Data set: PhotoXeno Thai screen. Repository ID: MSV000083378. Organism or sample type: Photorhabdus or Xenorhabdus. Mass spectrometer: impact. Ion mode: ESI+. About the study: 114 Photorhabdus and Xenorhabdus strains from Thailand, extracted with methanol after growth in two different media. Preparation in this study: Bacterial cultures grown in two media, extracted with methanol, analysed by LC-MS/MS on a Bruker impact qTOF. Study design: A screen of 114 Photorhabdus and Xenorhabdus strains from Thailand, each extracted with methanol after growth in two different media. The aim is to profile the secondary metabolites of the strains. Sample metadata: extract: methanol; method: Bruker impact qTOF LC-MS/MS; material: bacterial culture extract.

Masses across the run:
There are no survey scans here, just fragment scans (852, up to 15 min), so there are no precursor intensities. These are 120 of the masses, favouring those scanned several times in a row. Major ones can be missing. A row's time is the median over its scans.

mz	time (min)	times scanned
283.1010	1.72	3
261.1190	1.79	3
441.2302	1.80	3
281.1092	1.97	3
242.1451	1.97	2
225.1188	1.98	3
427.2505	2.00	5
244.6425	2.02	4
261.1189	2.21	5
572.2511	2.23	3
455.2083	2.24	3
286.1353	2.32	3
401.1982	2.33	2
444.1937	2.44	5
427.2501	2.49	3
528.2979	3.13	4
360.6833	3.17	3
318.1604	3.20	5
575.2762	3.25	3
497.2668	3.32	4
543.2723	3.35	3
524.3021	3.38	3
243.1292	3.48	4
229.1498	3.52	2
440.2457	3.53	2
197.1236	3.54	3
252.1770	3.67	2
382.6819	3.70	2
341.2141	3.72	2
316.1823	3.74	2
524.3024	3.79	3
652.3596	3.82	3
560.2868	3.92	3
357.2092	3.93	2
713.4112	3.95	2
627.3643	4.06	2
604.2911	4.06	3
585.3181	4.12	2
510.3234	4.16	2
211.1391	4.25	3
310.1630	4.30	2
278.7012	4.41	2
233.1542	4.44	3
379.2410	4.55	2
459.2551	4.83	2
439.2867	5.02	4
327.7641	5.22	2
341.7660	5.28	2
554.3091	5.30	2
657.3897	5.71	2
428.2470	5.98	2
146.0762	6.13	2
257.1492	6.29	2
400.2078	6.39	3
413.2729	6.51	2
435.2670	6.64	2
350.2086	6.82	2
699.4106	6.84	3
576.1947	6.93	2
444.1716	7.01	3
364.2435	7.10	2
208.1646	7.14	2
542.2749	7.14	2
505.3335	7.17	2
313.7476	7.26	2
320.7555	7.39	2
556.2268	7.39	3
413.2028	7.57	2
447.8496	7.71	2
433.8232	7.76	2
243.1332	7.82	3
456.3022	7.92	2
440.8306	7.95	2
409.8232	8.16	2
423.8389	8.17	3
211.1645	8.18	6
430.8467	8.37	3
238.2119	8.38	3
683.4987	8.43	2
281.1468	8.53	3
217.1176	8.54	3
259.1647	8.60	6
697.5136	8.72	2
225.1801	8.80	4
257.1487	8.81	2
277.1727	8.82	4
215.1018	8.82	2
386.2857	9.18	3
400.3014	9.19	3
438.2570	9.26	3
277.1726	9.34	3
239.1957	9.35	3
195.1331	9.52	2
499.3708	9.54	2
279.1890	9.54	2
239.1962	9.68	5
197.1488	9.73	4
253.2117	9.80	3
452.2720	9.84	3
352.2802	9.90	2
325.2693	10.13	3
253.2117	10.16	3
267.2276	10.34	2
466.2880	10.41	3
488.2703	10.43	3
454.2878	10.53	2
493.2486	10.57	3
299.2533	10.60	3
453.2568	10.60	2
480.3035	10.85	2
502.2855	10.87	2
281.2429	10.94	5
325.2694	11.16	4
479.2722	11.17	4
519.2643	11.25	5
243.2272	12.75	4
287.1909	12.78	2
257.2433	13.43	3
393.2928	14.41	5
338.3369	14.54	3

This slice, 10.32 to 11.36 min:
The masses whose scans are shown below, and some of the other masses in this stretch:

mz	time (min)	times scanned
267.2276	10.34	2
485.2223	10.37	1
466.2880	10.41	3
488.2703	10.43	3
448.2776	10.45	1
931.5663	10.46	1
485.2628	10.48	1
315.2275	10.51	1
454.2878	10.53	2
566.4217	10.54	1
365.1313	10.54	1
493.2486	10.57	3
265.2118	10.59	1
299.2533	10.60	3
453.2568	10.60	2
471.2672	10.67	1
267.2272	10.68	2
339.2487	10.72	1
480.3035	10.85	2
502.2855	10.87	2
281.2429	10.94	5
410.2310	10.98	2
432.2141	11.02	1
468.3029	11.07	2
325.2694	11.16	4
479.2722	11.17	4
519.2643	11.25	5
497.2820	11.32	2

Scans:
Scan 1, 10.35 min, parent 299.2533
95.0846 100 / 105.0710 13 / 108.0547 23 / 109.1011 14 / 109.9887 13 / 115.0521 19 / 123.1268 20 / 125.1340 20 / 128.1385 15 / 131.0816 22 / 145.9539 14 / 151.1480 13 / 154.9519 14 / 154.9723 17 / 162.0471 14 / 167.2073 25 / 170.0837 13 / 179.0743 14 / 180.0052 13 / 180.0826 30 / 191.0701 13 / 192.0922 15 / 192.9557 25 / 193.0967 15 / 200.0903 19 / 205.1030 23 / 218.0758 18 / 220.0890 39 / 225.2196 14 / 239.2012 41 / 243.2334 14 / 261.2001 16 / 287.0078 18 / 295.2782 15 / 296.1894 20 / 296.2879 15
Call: Low-mass fragments fit 151.1480 C11H19+, 109.1011 C8H13+.

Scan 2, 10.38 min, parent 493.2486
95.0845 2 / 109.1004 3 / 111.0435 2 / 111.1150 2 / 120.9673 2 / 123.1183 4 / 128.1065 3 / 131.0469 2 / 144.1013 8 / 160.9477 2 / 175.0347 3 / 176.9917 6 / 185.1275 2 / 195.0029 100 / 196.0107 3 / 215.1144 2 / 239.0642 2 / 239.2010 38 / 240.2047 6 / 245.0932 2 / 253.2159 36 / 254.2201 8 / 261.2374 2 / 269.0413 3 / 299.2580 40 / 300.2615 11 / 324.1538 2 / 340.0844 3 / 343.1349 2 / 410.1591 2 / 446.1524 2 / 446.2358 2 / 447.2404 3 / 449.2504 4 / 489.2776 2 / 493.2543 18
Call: Likely the lipid LPG 15:0 (C21H43O9P, [M+Na]+). Estimated probability 0.84.
Fragment ions:
239.2010 = C15H27O2+
253.2159 = C16H29O2+
299.2580 = C18H35O3+
493.2543 = precursor

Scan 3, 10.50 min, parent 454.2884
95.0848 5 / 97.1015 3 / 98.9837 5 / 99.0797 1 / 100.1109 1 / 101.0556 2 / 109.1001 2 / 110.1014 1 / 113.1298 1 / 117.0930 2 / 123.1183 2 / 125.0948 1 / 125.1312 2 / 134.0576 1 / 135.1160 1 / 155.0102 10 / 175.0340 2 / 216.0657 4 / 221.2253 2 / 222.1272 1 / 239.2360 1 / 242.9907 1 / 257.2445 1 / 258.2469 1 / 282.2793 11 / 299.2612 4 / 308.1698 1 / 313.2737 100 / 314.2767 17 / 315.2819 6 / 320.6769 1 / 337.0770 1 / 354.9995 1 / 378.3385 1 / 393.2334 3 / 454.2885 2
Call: Level 3: LPE 16:0 | C21H44NO7P | [M+H]+.
Fragment ions:
95.0848 = C7H11+
98.9837 = H4O4P+
282.2793 = C18H36NO+
313.2737 = C19H37O3+
454.2885 = precursor

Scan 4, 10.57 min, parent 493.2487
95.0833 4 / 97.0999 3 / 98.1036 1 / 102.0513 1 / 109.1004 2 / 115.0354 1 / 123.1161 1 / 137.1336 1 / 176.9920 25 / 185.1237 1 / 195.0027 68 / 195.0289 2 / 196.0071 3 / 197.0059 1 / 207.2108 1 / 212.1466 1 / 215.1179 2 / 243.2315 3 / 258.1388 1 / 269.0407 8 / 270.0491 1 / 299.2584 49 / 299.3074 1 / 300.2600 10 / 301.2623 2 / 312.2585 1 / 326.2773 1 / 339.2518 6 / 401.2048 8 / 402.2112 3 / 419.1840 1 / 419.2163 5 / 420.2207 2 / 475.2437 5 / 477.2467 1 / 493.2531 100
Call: [M+Na]+ of LPG 15:0, C21H43O9P. Estimated probability 0.91.
Fragment ions:
97.0999 = C7H13+
243.2315 = C15H31O2+
299.2584 = C18H35O3+
475.2437 = C21H41NaO8P+ (H2O lost)
493.2531 = precursor

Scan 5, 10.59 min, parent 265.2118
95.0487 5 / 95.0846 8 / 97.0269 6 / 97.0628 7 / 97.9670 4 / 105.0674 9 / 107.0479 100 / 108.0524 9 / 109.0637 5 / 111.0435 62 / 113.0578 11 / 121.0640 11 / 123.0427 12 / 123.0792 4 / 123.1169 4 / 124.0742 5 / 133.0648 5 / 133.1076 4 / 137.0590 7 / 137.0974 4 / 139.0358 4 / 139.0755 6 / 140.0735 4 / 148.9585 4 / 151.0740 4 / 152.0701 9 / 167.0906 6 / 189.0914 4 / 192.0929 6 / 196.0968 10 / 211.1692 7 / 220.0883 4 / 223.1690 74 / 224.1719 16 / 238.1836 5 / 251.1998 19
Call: Ion formula C17H29O2+; adduct and structure open. Estimated probability 0.97.
Fragment ions:
95.0487 = C6H7O+
95.0846 = C7H11+
97.0269 = C5H5O2+
97.0628 = C6H9O+
105.0674 = C8H9+
107.0479 = C7H7O+
109.0637 = C7H9O+
111.0435 = C6H7O2+
113.0578 = C6H9O2+
121.0640 = C8H9O+
123.0427 = C7H7O2+
123.1169 = C9H15+
133.0648 = C9H9O+
137.0590 = C8H9O2+
139.0755 = C8H11O2+
151.0740 = C9H11O2+
211.1692 = C13H23O2+ (C4H6 lost)
223.1690 = C14H23O2+ (C3H6 lost)
251.1998 = C16H27O2+ (CH2 lost)

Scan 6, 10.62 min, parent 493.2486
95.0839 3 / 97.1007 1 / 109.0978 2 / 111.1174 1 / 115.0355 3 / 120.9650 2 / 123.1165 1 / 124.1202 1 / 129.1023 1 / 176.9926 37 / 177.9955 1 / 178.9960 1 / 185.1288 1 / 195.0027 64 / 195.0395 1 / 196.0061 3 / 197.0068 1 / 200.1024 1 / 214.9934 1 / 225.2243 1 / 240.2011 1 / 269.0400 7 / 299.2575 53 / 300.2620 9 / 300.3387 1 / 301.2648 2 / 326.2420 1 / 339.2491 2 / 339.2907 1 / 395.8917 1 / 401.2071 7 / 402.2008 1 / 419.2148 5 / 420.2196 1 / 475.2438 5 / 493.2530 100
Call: [M+Na]+ of LPG 15:0, C21H43O9P. Estimated probability 0.92.
Fragment ions:
115.0355 = C3H8NaO3+
299.2575 = C18H35O3+
475.2438 = C21H41NaO8P+ (H2O lost)
493.2530 = precursor

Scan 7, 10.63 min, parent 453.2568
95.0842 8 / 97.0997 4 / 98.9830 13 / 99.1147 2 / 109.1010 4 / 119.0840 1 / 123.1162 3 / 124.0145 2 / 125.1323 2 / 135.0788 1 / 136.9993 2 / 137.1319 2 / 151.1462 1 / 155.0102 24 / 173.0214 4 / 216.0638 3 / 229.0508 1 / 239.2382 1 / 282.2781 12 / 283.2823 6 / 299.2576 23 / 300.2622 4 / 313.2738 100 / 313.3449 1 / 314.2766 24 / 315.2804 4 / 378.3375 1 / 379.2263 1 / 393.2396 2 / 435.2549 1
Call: Ion C21H42O8P+, likely [M+H]+ of C21H41O8P; structure open. Estimated probability 0.79. Class: Glycerophospholipids.
Fragment ions:
95.0842 = C7H11+
97.0997 = C7H13+
98.9830 = H4O4P+
299.2576 = C18H35O3+
313.2738 = C19H37O3+

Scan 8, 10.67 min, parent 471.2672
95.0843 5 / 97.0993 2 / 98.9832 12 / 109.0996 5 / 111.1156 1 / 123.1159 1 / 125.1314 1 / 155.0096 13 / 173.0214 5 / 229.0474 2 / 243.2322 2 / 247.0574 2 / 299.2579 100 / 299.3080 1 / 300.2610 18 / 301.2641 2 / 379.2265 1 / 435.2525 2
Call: [M+H]+ of LPG 15:0, C21H43O9P. Estimated probability 0.96.
Fragment ions:
95.0843 = C7H11+
98.9832 = H4O4P+
109.0996 = C8H13+
155.0096 = C3H8O5P+
299.2579 = C18H35O3+

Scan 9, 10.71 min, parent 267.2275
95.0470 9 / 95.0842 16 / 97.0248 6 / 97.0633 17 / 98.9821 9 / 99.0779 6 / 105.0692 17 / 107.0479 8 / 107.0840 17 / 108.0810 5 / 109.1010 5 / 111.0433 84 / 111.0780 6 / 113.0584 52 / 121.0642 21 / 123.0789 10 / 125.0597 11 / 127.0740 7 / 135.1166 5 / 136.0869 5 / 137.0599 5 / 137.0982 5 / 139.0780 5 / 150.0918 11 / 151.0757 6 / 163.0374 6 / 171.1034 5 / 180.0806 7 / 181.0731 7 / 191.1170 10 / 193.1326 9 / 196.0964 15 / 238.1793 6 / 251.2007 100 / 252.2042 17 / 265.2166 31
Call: Ion C17H31O2+, likely [M+H]+ of C17H30O2; structure open. Estimated probability 0.93.
Fragment ions:
95.0470 = C6H7O+
95.0842 = C7H11+
97.0633 = C6H9O+
105.0692 = C8H9+
107.0479 = C7H7O+
107.0840 = C8H11+
109.1010 = C8H13+
111.0433 = C6H7O2+
111.0780 = C7H11O+
113.0584 = C6H9O2+
121.0642 = C8H9O+
123.0789 = C8H11O+
125.0597 = C7H9O2+
127.0740 = C7H11O2+
135.1166 = C10H15+
251.2007 = C16H27O2+ (CH4 lost)

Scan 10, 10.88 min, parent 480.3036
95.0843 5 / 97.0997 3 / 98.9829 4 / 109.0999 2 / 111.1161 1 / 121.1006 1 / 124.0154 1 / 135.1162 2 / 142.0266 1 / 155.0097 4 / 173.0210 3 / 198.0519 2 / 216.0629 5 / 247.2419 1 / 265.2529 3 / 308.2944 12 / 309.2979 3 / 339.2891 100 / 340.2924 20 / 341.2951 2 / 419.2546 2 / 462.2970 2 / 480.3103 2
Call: Level 3: LPE 18:1 | C23H46NO7P | [M+H]+.
Fragment ions:
95.0843 = C7H11+
155.0097 = C3H8O5P+
308.2944 = C20H38NO+
339.2891 = C21H39O3+
480.3103 = precursor

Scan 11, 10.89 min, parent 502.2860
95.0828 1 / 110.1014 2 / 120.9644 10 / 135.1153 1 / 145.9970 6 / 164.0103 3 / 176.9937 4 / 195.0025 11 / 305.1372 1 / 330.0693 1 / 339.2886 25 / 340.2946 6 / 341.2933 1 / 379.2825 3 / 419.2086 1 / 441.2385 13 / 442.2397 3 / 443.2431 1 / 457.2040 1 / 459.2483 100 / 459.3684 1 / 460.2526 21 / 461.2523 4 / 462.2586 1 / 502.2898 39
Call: Appears at about the same time as scan 10, and the two masses fit one molecule, C23H46NO7P, as [M+H]+ there and [M+Na]+ here. The ion is then C23H46NNaO7P+.
Fragment ions:
145.9970 = C2H6NNaO3P+
441.2385 = C21H39NaO6P+ (C2H7NO lost)
459.2483 = C21H41NaO7P+ (C2H5N lost)
502.2898 = precursor

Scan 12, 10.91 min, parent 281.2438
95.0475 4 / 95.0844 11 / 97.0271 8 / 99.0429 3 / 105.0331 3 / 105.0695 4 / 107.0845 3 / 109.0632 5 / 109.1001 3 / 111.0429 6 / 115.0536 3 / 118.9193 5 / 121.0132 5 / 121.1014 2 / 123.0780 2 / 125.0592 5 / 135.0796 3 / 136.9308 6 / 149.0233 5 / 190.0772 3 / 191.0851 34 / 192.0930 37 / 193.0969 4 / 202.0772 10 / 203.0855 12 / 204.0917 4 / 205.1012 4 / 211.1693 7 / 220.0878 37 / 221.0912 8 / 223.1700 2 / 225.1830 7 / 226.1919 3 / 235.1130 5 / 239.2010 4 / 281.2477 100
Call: Losses from the precursor: C4H8 to 225.1830.

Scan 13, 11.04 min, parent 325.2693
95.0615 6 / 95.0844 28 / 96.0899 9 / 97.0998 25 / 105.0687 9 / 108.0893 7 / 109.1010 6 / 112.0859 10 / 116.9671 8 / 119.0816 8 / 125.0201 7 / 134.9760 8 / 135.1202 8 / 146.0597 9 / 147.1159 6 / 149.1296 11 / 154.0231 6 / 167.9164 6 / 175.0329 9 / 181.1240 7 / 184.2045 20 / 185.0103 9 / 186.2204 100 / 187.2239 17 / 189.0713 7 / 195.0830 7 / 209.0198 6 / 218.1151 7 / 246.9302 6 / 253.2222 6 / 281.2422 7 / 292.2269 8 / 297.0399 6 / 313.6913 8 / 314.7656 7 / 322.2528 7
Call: Low-mass fragments fit 109.1010 C8H13+, 97.0998 C7H13+, 95.0615 C5H7N2+.

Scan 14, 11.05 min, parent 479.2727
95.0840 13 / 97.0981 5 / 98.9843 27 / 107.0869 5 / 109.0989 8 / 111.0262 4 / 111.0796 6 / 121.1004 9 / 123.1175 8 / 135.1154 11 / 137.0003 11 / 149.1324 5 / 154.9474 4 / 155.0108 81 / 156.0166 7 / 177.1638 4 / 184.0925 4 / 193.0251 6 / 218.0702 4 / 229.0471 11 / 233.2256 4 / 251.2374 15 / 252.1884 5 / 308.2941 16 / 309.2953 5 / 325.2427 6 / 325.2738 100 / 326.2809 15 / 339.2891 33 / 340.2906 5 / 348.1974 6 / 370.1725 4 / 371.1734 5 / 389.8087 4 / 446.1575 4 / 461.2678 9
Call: Tentative composition C23H44O8P+. Estimated probability 0.81. Class: Glycerophospholipids.
Fragment ions:
95.0840 = C7H11+
98.9843 = H4O4P+
109.0989 = C8H13+
111.0796 = C7H11O+
121.1004 = C9H13+
123.1175 = C9H15+
135.1154 = C10H15+
137.0003 = C3H6O4P+
149.1324 = C11H17+
251.2374 = C17H31O+
325.2738 = C20H37O3+
339.2891 = C21H39O3+
461.2678 = C23H42O7P+ (H2O lost)

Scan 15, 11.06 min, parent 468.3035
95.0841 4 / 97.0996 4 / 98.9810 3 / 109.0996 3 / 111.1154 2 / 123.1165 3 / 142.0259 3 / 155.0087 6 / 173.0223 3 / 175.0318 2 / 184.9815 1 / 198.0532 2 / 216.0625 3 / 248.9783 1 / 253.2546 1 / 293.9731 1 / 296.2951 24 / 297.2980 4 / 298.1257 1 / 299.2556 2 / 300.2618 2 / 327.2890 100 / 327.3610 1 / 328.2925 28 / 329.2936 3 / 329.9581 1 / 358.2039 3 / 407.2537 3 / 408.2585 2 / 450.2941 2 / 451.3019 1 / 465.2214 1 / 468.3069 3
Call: LPE 17:0, C22H46NO7P, [M+H]+; lysophosphatidylethanolamine by its class-specific fragments.
Fragment ions:
155.0087 = C3H8O5P+
296.2951 = C19H38NO+
327.2890 = C20H39O3+
468.3069 = precursor

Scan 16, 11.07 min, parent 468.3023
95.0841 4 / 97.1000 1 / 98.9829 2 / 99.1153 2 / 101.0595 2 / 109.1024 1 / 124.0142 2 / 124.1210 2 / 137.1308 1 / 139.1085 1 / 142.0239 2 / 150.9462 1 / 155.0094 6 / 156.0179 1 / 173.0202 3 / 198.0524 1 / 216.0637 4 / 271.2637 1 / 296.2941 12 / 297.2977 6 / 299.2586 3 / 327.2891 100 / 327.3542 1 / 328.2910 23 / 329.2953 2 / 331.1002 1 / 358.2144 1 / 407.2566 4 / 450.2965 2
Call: Ion formula C22H47NO7P+; adduct and structure open. Estimated probability 1.00. Class: Glycerophospholipids.
Fragment ions:
95.0841 = C7H11+
155.0094 = C3H8O5P+
296.2941 = C19H38NO+
327.2891 = C20H39O3+
407.2566 = C20H40O6P+ (C2H7NO lost)

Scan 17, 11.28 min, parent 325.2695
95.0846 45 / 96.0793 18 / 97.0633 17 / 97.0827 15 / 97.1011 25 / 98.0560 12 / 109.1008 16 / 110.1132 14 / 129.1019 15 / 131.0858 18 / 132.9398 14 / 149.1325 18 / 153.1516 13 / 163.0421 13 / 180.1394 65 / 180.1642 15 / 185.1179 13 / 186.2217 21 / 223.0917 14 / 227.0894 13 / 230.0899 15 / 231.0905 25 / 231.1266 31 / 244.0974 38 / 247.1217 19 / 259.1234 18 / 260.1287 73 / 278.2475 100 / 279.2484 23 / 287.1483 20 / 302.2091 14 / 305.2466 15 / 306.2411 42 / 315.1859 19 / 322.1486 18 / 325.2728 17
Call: Low-mass fragments fit 149.1325 C11H17+, 97.1011 C7H13+.

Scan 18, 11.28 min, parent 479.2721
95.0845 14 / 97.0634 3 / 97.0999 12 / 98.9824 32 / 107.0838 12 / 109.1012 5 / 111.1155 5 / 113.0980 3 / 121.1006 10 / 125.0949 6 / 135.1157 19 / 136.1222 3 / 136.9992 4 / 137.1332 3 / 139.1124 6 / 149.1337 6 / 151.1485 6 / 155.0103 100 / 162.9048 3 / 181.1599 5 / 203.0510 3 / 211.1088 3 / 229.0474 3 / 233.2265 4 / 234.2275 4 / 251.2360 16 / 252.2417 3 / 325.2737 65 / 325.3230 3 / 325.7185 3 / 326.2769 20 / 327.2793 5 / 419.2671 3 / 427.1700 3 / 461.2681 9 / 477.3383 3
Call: Ion formula C23H44O8P+; adduct and structure open. Estimated probability 0.91. Class: Glycerophospholipids.
Fragment ions:
95.0845 = C7H11+
97.0999 = C7H13+
98.9824 = H4O4P+
107.0838 = C8H11+
109.1012 = C8H13+
111.1155 = C8H15+
121.1006 = C9H13+
125.0949 = C8H13O+
135.1157 = C10H15+
139.1124 = C9H15O+
151.1485 = C11H19+
233.2265 = C17H29+
251.2360 = C17H31O+
325.2737 = C20H37O3+
461.2681 = C23H42O7P+ (H2O lost)

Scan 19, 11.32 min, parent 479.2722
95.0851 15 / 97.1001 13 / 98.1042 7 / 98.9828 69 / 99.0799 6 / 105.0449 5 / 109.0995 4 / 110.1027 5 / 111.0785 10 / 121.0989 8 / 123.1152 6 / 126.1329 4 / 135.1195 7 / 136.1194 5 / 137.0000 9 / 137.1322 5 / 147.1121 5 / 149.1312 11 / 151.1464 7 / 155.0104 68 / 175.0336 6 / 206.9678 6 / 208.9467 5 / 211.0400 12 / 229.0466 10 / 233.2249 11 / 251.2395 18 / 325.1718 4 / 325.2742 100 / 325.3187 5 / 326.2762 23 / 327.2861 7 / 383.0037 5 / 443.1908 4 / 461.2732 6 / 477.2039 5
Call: Tentative composition C23H44O8P+. Estimated probability 0.81. Class: Glycerophospholipids.
Fragment ions:
95.0851 = C7H11+
97.1001 = C7H13+
98.9828 = H4O4P+
99.0799 = C6H11O+
109.0995 = C8H13+
111.0785 = C7H11O+
121.0989 = C9H13+
123.1152 = C9H15+
137.0000 = C3H6O4P+
137.1322 = C10H17+
149.1312 = C11H17+
151.1464 = C11H19+
175.0336 = C3H12O6P+
206.9678 = C5H4O7P+
233.2249 = C17H29+
325.1718 = C14H30O6P+
325.2742 = C20H37O3+
327.2861 = C20H39O3+

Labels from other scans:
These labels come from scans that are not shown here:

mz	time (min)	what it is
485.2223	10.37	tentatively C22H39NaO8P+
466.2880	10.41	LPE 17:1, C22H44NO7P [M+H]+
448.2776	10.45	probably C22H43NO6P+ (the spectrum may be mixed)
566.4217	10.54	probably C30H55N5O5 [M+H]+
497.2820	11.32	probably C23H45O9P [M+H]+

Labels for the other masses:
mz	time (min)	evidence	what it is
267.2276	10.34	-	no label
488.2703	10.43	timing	probably [M+Na]+ of the molecule that gives 466.2880 (LPE 17:1)
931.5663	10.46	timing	probably [2M+H]+ of the molecule that gives 466.2880 (LPE 17:1)
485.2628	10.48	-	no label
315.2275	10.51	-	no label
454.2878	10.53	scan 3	LPE 16:0, C21H44NO7P [M+H]+
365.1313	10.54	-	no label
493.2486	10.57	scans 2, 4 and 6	likely LPG 15:0, C21H43O9P [M+Na]+
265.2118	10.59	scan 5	C17H29O2+
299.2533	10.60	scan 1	no label
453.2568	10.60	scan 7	probably C21H41O8P [M+H]+
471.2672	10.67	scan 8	LPG 15:0, C21H43O9P [M+H]+
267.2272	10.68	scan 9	probably C17H30O2 [M+H]+
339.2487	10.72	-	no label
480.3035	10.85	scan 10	LPE 18:1, C23H46NO7P [M+H]+
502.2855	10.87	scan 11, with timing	probably [M+Na]+ of the molecule that gives 480.3035 (LPE 18:1)
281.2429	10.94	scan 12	no label
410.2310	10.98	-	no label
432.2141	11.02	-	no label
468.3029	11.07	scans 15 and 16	LPE 17:0, C22H46NO7P [M+H]+
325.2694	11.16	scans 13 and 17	no label
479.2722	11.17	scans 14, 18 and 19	tentatively C23H44O8P+
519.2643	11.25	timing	probably [M+Na]+ of the molecule that gives 497.2820 (C23H45O9P)

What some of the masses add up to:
- At 10.41 min, 3 masses probably come from one molecule, LPE 17:1 (C22H44NO7P): 466.2880 [M+H]+, 488.2703 [M+Na]+ and 931.5663 [2M+H]+.
- At 10.85 min, 2 masses probably come from one molecule, LPE 18:1 (C23H46NO7P): 480.3035 [M+H]+ and 502.2855 [M+Na]+.
- At 11.32 min, 2 masses probably come from one molecule, C23H45O9P: 497.2820 [M+H]+ and 519.2643 [M+Na]+.